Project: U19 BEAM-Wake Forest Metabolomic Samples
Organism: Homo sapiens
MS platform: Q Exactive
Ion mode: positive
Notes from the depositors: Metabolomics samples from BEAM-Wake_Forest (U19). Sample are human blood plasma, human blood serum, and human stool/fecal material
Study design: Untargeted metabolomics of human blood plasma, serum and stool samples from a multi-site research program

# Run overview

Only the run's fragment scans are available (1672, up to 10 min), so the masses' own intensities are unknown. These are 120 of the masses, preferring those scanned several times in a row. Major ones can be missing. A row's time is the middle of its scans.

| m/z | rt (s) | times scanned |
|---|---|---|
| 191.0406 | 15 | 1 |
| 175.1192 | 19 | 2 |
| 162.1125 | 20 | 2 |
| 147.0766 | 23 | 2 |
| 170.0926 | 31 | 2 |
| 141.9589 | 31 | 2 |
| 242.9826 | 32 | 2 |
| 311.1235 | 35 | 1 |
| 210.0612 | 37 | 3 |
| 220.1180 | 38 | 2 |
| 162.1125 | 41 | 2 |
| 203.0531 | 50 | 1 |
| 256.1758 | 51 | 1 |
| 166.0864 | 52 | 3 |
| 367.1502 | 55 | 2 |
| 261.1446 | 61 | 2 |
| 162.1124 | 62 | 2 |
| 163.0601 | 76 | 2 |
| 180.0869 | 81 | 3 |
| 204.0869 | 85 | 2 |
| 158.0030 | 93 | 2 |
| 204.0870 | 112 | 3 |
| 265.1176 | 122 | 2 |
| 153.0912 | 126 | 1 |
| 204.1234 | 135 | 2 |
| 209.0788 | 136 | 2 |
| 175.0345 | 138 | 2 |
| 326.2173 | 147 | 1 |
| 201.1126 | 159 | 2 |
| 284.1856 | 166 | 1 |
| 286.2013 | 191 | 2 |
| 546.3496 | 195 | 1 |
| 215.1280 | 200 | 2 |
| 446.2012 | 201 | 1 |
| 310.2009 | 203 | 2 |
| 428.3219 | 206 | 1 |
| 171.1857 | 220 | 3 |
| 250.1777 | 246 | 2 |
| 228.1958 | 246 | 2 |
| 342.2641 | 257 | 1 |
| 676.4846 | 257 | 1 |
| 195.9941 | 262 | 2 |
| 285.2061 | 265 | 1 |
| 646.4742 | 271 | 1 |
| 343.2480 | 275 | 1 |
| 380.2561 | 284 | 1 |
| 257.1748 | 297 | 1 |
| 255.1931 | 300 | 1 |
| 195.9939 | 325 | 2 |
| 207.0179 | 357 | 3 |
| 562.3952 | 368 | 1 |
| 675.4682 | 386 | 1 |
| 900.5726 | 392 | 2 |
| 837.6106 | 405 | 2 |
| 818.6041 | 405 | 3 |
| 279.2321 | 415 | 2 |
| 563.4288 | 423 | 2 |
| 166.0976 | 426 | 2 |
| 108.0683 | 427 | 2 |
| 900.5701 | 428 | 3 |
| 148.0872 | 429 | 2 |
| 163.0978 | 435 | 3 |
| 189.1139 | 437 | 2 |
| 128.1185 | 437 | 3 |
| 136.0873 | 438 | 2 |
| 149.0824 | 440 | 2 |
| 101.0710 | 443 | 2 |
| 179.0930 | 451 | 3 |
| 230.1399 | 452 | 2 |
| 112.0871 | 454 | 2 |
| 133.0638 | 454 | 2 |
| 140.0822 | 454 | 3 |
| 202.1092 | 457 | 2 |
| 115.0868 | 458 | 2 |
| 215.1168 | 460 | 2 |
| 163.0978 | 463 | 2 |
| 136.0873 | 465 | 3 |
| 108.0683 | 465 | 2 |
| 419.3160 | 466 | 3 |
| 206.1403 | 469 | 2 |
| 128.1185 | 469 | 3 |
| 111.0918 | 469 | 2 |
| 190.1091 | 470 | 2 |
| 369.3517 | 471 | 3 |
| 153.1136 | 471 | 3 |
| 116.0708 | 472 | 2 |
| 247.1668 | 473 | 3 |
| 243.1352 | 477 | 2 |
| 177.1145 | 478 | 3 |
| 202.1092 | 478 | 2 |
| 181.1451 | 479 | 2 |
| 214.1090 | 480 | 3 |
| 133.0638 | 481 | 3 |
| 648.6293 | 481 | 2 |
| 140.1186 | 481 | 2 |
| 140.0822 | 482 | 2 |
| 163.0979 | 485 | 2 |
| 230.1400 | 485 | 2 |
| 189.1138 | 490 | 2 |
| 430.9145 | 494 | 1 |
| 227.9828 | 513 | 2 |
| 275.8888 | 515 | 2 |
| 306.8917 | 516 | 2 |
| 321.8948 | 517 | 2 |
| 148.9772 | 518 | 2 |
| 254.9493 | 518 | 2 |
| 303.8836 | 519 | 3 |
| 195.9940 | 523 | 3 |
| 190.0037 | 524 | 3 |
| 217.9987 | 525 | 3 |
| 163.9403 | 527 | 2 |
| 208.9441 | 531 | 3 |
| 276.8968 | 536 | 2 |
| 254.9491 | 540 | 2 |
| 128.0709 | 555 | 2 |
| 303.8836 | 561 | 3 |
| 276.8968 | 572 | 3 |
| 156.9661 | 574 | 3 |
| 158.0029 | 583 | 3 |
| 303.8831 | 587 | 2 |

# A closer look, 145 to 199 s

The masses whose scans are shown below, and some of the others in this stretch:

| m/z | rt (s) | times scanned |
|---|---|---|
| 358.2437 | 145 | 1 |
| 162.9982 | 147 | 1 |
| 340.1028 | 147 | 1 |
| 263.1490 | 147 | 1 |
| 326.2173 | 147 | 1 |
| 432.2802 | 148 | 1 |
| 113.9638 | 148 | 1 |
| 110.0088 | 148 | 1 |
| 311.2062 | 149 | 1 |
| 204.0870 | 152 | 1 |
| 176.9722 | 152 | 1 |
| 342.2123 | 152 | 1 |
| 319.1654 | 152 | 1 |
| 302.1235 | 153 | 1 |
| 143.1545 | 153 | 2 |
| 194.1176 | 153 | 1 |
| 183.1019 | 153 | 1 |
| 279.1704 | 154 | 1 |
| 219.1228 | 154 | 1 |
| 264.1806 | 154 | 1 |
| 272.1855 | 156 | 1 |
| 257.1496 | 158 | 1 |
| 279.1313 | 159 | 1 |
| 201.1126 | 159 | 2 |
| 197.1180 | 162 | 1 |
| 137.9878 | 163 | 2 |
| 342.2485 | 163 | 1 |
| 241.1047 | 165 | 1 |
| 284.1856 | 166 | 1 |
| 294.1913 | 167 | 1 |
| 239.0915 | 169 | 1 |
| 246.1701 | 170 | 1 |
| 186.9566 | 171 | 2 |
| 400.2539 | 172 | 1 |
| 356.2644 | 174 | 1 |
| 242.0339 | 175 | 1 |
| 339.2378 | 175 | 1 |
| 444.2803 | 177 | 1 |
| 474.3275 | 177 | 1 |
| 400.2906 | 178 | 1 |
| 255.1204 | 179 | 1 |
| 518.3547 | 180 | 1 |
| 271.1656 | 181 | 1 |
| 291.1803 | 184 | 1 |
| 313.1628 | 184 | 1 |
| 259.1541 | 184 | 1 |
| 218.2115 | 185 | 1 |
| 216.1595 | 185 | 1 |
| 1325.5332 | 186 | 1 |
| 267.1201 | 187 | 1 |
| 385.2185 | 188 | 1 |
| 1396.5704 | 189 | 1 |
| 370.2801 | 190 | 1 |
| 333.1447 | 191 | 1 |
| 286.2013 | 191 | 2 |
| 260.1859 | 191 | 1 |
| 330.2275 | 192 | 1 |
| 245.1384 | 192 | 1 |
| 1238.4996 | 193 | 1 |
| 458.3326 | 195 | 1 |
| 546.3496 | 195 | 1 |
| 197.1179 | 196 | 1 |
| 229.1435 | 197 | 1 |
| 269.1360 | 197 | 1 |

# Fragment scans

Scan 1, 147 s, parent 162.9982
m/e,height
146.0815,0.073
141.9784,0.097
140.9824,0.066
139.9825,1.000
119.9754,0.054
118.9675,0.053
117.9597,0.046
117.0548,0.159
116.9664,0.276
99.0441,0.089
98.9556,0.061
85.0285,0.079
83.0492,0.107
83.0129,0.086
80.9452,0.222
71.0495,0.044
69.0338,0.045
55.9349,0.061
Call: Reads as inorganic or metal-containing ion. A better scan would help confirm this.

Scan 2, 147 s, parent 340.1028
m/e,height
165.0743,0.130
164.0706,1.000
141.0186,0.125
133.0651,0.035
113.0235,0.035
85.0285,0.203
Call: Composition C15H18NO8+; not identified further.
Peaks: 85.0285: C4H5O2+ | 141.0186: C6H5O4+ | 164.0706: C9H10NO2+

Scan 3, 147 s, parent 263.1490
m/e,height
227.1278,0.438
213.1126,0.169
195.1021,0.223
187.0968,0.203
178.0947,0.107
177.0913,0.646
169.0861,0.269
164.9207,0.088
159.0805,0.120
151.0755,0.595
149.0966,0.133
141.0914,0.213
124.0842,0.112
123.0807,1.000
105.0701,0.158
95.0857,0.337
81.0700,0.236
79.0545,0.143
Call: Likely formula C12H22O6 ([M+H]+, ion C12H23O6+).
Peaks: 79.0545: C6H7+ | 81.0700: C6H9+ | 95.0857: C7H11+ | 105.0701: C8H9+ | 123.0807: C8H11O+ | 141.0914: C8H13O2+ | 149.0966: C10H13O+ | 151.0755: C9H11O2+ | 159.0805: C11H11O+ | 169.0861: C9H13O3+ | 177.0913: C11H13O2+ | 187.0968: C9H15O4+ loss of C3H8O2 | 195.1021: C11H15O3+ | 213.1126: C11H17O4+ | 227.1278: C12H19O4+ loss of 2 H2O

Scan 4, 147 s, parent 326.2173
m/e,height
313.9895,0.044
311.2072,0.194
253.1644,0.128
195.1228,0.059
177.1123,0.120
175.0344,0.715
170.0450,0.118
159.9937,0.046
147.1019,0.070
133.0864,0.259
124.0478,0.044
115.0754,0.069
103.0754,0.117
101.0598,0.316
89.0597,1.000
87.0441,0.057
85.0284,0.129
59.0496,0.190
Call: Likely formula C14H28O7 ([M+NH4]+, ion C14H32NO7+).
Structure candidates for C14H28O7 [M+NH4]+, most likely first: 21-Crown-7, C1COCCOCCOCCOCCOCCOCCO1, p=0.12 | something else, p=0.88
Peaks: 59.0496: C3H7O+ | 85.0284: C4H5O2+ | 87.0441: C4H7O2+ | 89.0597: C4H9O2+ | 101.0598: C5H9O2+ | 103.0754: C5H11O2+ | 115.0754: C6H11O2+ | 133.0864: C6H13O3+ | 147.1019: C7H15O3+ | 177.1123: C8H17O4+ | 195.1228: C8H19O5+ | 253.1644: C11H25O6+ loss of C3H7NO

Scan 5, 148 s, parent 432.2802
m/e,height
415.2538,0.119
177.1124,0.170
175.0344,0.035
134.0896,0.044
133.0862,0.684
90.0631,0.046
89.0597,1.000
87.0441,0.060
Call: [M+NH4]+ of C18H38O10, probably Nonaethylene glycol, OCCOCCOCCOCCOCCOCCOCCOCCOCCO.
Structure candidates for C18H38O10 [M+NH4]+, most likely first: Nonaethylene glycol, OCCOCCOCCOCCOCCOCCOCCOCCOCCO, p=0.87 | something else, p=0.13
Peaks: 87.0441: C4H7O2+ | 89.0597: C4H9O2+ (*CCOCCO) | 133.0862: C6H13O3+ (*CCOCCOCCO) | 177.1124: C8H17O4+ (*CCOCCOCCOCCO) | 415.2538: C18H39O10+ loss of NH3

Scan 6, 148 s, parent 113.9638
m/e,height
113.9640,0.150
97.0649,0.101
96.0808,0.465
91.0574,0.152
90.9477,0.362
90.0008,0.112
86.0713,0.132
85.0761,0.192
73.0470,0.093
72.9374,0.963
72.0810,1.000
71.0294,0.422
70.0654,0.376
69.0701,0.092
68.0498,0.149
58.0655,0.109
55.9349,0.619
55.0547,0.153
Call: Reads as iron adduct ion (FeC2H4NO+). A better scan would help confirm this.

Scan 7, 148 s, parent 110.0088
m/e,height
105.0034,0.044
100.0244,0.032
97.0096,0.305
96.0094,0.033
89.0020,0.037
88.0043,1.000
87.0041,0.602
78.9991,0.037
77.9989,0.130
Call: Reads as magnesium adduct ion (MgC3H4NO2+). A better scan would help confirm this.

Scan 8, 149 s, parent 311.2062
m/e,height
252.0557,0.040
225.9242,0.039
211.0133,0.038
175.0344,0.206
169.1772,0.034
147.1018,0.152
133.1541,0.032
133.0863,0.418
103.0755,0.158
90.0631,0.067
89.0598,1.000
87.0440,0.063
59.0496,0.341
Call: Likely formula C14H30O7 ([M+H]+, ion C14H31O7+). Likely class: Organooxygen compounds.
Structure candidates for C14H30O7 [M+H]+, most likely first: CC(O)COC(C)COCCOCCOCCOCCO (in silico), p=0.08 | CC(CO)OCC(C)OCCOCCOCCOCCO (in silico), p=0.07 | CC(O)COCCOCCOCCOCCOCC(C)O (in silico), p=0.03 | something else, p=0.82
Peaks: 59.0496: C3H7O+ | 87.0440: C4H7O2+ | 89.0598: C4H9O2+ | 103.0755: C5H11O2+ | 133.0863: C6H13O3+ | 147.1018: C7H15O3+

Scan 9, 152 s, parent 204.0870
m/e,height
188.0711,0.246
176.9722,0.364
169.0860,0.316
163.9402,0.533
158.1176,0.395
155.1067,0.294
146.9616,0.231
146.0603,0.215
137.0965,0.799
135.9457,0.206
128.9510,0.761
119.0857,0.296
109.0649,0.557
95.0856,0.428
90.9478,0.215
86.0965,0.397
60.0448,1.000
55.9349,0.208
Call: Tentative composition C8H14NO5+. The call may need more than this one scan. Much of the strong signal is not assigned to this ion.

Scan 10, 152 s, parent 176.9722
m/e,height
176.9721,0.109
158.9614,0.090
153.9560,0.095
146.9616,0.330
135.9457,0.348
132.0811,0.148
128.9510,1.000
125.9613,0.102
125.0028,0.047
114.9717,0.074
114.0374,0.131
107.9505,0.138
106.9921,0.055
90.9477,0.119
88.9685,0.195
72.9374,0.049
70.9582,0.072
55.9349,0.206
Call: Reads as inorganic or metal-containing ion.

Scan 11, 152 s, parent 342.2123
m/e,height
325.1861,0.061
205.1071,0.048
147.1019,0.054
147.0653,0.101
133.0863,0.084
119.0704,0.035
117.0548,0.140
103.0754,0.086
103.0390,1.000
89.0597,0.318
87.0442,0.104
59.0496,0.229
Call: Likely formula C14H28O8 ([M+NH4]+, ion C14H32NO8+). Likely class: Carboxylic acids and derivatives.
Structure candidates for C14H28O8 [M+NH4]+, most likely first: COCCOCCOCCOCCOCCOCC(=O)OC, p=0.48 | COCCOCCOCCOCCOCCOCCC(=O)O, p=0.04 | something else, p=0.48
Peaks: 59.0496: C3H7O+ | 87.0442: C4H7O2+ | 89.0597: C4H9O2+ | 103.0390: C4H7O3+ | 103.0754: C5H11O2+ | 117.0548: C5H9O3+ | 133.0863: C6H13O3+ | 147.0653: C6H11O4+ | 147.1019: C7H15O3+ | 325.1861: C14H29O8+ loss of NH3

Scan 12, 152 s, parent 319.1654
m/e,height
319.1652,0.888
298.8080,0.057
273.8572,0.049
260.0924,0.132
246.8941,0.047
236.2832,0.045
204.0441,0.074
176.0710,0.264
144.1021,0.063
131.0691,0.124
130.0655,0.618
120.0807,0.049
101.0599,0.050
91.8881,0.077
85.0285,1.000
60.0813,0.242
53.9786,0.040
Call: [M+H]+ of C17H22N2O4; best candidate, uncertain: C[N+](C)(C)CC(CC(=O)[O-])OC(=O)Cc1c[nH]c2ccccc12.
Structure candidates for C17H22N2O4 [M+H]+, most likely first: C[N+](C)(C)CC(CC(=O)[O-])OC(=O)Cc1c[nH]c2ccccc12, p=0.60 | something else, p=0.40
Peaks: 60.0813: C3H10N+ | 85.0285: C4H5O2+ | 101.0599: C5H9O2+ | 120.0807: C8H10N+ | 130.0655: C9H8N+ | 144.1021: C7H14NO2+ | 176.0710: C10H10NO2+ | 260.0924: C14H14NO4+ loss of C3H9N | 319.1652: precursor

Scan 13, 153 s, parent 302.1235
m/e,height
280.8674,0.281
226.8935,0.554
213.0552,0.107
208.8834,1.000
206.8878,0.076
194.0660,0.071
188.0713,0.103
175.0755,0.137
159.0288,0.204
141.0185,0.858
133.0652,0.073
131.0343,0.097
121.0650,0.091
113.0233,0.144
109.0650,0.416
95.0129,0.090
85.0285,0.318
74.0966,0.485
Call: Composition C13H20NO7+; not identified further.
Peaks: 85.0285: C4H5O2+ | 95.0129: C5H3O2+ | 109.0650: C7H9O+ | 113.0233: C5H5O3+ | 121.0650: C8H9O+ | 131.0343: C5H7O4+ | 133.0652: C9H9O+ | 141.0185: C6H5O4+ | 159.0288: C6H7O5+ | 175.0755: C11H11O2+ | 188.0713: C11H10NO2+ | 194.0660: C6H12NO6+ | 213.0552: C13H9O3+

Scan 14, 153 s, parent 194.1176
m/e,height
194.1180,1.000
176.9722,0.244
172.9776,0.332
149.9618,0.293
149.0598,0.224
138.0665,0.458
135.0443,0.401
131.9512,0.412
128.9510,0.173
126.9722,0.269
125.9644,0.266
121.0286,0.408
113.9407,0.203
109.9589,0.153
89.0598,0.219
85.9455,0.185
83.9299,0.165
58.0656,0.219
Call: Likely formula C11H15NO2 ([M+H]+, ion C11H16NO2+).

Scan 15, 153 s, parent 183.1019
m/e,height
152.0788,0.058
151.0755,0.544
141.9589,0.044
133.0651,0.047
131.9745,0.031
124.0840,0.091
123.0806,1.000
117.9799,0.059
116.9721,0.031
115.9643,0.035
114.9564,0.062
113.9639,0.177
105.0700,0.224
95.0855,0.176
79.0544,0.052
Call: Composition C10H15O3+; not identified further. May be an in-source fragment.
Peaks: 79.0544: C6H7+ | 95.0855: C7H11+ loss of C3H4O3 | 105.0700: C8H9+ loss of C2H6O3 | 123.0806: C8H11O+ loss of C2H4O2 | 133.0651: C9H9O+ | 151.0755: C9H11O2+ loss of CH4O

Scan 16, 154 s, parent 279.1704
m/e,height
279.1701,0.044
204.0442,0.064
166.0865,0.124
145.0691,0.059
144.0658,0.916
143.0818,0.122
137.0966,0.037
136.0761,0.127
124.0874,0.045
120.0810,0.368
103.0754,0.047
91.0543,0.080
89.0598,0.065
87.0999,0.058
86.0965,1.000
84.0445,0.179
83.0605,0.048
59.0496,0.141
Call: Tentative composition C15H23N2O3+.
Peaks: 59.0496: C3H7O+ | 83.0605: C4H7N2+ | 84.0445: C4H6NO+ | 86.0965: C5H12N+ | 91.0543: C7H7+ | 103.0754: C5H11O2+ | 120.0810: C8H10N+ | 136.0761: C8H10NO+ | 143.0818: C6H11N2O2+ | 144.0658: C6H10NO3+ | 166.0865: C9H12NO2+ | 279.1701: precursor

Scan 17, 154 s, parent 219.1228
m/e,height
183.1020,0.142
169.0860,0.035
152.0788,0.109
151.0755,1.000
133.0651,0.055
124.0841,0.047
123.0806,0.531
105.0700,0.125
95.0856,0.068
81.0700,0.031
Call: Likely formula C10H18O5 ([M+H]+, ion C10H19O5+).
Peaks: 95.0856: C7H11+ | 105.0700: C8H9+ | 123.0806: C8H11O+ | 133.0651: C9H9O+ | 151.0755: C9H11O2+ | 183.1020: C10H15O3+ loss of 2 H2O

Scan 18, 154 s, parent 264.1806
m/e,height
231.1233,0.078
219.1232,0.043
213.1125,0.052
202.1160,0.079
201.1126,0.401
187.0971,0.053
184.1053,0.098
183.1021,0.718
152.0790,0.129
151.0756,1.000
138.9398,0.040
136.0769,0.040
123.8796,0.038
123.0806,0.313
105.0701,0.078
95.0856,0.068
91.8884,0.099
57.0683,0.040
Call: Likely formula C12H22O5 ([M+NH4]+, ion C12H26NO5+).
Peaks: 95.0856: C7H11+ | 105.0701: C8H9+ | 123.0806: C8H11O+ | 151.0756: C9H11O2+ | 183.1021: C10H15O3+ | 187.0971: C9H15O4+ | 201.1126: C10H17O4+ | 219.1232: C10H19O5+ loss of C2H7N

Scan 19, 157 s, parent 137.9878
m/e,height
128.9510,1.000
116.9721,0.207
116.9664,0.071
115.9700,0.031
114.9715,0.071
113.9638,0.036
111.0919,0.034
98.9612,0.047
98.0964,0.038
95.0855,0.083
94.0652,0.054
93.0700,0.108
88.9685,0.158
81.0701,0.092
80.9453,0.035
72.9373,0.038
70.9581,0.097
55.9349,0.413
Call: Reads as inorganic or metal-containing ion.

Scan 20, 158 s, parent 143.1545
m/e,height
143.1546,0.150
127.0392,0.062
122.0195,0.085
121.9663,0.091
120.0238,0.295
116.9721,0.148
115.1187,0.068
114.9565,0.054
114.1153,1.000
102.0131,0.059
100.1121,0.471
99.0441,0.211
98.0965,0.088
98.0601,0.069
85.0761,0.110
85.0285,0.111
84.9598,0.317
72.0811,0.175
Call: Likely formula C8H18N2 ([M+H]+, ion C8H19N2+).
Peaks: 72.0811: C4H10N+ loss of C4H9N | 85.0761: C4H9N2+ loss of C4H10 | 98.0965: C6H12N+ loss of C2H7N | 100.1121: C6H14N+ loss of C2H5N | 143.1546: precursor

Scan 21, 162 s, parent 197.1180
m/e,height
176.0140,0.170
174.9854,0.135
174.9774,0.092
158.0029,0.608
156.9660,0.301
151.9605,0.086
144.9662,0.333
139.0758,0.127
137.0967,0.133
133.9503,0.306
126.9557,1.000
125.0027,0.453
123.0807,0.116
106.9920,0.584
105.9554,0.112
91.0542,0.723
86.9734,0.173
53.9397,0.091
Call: Tentative composition C11H17O3+. A better scan would help confirm this. Much of the strong signal is not assigned to this ion.

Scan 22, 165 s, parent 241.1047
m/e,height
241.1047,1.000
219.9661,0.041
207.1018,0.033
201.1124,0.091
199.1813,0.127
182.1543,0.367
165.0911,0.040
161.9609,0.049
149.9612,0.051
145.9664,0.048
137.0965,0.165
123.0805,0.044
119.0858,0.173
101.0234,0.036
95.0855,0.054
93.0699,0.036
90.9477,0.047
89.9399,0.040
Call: Composition C10H18NaO5+; not identified further. This ion alone may not settle the call.

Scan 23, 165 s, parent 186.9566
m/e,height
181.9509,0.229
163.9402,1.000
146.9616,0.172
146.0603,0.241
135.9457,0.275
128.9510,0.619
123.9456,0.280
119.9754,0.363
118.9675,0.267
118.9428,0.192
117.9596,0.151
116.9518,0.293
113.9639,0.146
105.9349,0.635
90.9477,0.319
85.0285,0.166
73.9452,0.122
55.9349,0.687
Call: Reads as inorganic or metal-containing ion.

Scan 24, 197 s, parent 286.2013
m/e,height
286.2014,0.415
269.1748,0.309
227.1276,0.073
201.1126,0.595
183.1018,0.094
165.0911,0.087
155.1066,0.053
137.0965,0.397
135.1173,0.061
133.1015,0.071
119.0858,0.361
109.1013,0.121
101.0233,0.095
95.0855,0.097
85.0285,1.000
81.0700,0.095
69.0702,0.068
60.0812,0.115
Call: Level 3: CAR 8:1 | C15H27NO4 | [M+H]+.
Peaks: 60.0812: C3H10N+ | 69.0702: C5H9+ | 81.0700: C6H9+ | 85.0285: C4H5O2+ | 95.0855: C7H11+ | 101.0233: C4H5O3+ | 109.1013: C8H13+ | 119.0858: C9H11+ | 133.1015: C10H13+ | 135.1173: C10H15+ | 137.0965: C9H13O+ | 155.1066: C9H15O2+ | 183.1018: C10H15O3+ | 201.1126: C10H17O4+ loss of C5H11N | 227.1276: C12H19O4+ loss of C3H9N | 269.1748: C15H25O4+ loss of NH3 | 286.2014: precursor

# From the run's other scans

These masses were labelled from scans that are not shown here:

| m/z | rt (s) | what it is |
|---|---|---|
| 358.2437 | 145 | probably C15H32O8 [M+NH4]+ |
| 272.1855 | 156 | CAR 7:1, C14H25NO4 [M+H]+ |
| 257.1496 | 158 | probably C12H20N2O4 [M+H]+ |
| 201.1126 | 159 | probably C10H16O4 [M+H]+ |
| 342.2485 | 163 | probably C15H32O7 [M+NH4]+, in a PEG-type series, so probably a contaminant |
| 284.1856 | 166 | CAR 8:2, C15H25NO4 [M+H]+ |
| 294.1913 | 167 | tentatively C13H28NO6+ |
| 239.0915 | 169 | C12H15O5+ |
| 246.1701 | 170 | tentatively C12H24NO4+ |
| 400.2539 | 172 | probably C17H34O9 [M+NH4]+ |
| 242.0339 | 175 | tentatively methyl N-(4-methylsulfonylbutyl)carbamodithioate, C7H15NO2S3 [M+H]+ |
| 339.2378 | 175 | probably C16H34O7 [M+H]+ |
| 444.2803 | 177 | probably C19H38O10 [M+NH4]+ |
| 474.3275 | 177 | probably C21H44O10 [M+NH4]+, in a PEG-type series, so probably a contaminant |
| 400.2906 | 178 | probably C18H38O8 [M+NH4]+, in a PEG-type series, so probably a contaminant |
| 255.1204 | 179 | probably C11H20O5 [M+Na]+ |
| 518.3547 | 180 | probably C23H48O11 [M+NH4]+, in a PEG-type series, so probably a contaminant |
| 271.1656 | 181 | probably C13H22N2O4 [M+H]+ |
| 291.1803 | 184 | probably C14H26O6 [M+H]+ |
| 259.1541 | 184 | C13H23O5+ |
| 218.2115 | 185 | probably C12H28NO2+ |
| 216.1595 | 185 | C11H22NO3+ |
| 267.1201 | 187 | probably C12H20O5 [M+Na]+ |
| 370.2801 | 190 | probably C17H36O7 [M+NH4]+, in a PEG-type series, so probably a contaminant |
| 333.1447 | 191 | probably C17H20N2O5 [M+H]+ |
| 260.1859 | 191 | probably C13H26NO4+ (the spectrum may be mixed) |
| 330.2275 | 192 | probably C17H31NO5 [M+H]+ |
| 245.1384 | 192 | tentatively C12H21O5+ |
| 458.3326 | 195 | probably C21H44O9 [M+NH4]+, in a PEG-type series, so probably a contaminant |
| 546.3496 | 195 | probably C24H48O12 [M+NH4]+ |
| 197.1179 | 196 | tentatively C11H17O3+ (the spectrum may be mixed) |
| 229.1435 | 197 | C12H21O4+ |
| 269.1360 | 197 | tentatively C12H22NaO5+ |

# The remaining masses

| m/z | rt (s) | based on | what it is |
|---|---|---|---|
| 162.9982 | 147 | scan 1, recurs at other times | probably an inorganic or metal-containing ion (perhaps background, or a peak's tail) |
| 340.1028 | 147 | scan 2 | C15H18NO8+ |
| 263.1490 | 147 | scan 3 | probably C12H22O6 [M+H]+ |
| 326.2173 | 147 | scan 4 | probably C14H28O7 [M+NH4]+ |
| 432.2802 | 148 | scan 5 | likely Nonaethylene glycol, C18H38O10 [M+NH4]+, usually a lab contaminant |
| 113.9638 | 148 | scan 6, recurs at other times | probably an iron adduct ion (perhaps background, or a peak's tail) |
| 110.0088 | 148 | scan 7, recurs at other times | probably a magnesium adduct ion (perhaps background, or a peak's tail) |
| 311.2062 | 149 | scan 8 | probably C14H30O7 [M+H]+ |
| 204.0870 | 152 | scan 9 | tentatively C8H14NO5+ (the spectrum may be mixed) |
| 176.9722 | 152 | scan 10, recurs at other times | probably an inorganic or metal-containing ion (perhaps background, or a peak's tail) |
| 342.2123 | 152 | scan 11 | probably C14H28O8 [M+NH4]+ |
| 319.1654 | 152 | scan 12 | tentatively C[N+](C)(C)CC(CC(=O)[O-])OC(=O)Cc1c[nH]c2ccccc12, C17H22N2O4 [M+H]+ |
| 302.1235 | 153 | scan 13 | C13H20NO7+ |
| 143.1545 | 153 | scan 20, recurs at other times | probably C8H18N2 [M+H]+ (perhaps background, or a peak's tail) |
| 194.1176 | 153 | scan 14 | probably C11H15NO2 [M+H]+ |
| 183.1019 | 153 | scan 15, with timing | probably [M+H-2H2O]+ of the molecule that gives 219.1228 (C10H18O5) |
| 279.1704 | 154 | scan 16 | tentatively C15H23N2O3+ |
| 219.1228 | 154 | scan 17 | probably C10H18O5 [M+H]+ |
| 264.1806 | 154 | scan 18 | probably C12H22O5 [M+NH4]+ |
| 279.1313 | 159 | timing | probably [M+Na]+ of the molecule that gives 257.1496 (C12H20N2O4) |
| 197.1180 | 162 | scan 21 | tentatively C11H17O3+ (the spectrum may be mixed) |
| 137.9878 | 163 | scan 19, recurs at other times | probably an inorganic or metal-containing ion (perhaps background, or a peak's tail) |
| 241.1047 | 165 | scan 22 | probably C10H18NaO5+ |
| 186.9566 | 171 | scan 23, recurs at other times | probably an inorganic or metal-containing ion (perhaps background, or a peak's tail) |
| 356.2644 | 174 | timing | probably [M+NH4]+ of the molecule that gives 339.2378 (C16H34O7) |
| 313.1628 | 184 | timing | probably [M+Na]+ of the molecule that gives 291.1803 (C14H26O6) |
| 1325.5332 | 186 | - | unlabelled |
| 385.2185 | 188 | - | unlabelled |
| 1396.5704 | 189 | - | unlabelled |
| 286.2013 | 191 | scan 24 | CAR 8:1, C15H27NO4 [M+H]+ |
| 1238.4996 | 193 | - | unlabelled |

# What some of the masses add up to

- At 154 s, 2 masses probably come from one molecule, C10H18O5: 219.1228 [M+H]+ and 183.1019 [M+H-2H2O]+.
- At 158 s, 2 masses probably come from one molecule, C12H20N2O4: 257.1496 [M+H]+ and 279.1313 [M+Na]+.
- At 175 s, 2 masses probably come from one molecule, C16H34O7: 339.2378 [M+H]+ and 356.2644 [M+NH4]+.
- At 184 s, 2 masses probably come from one molecule, C14H26O6: 291.1803 [M+H]+ and 313.1628 [M+Na]+.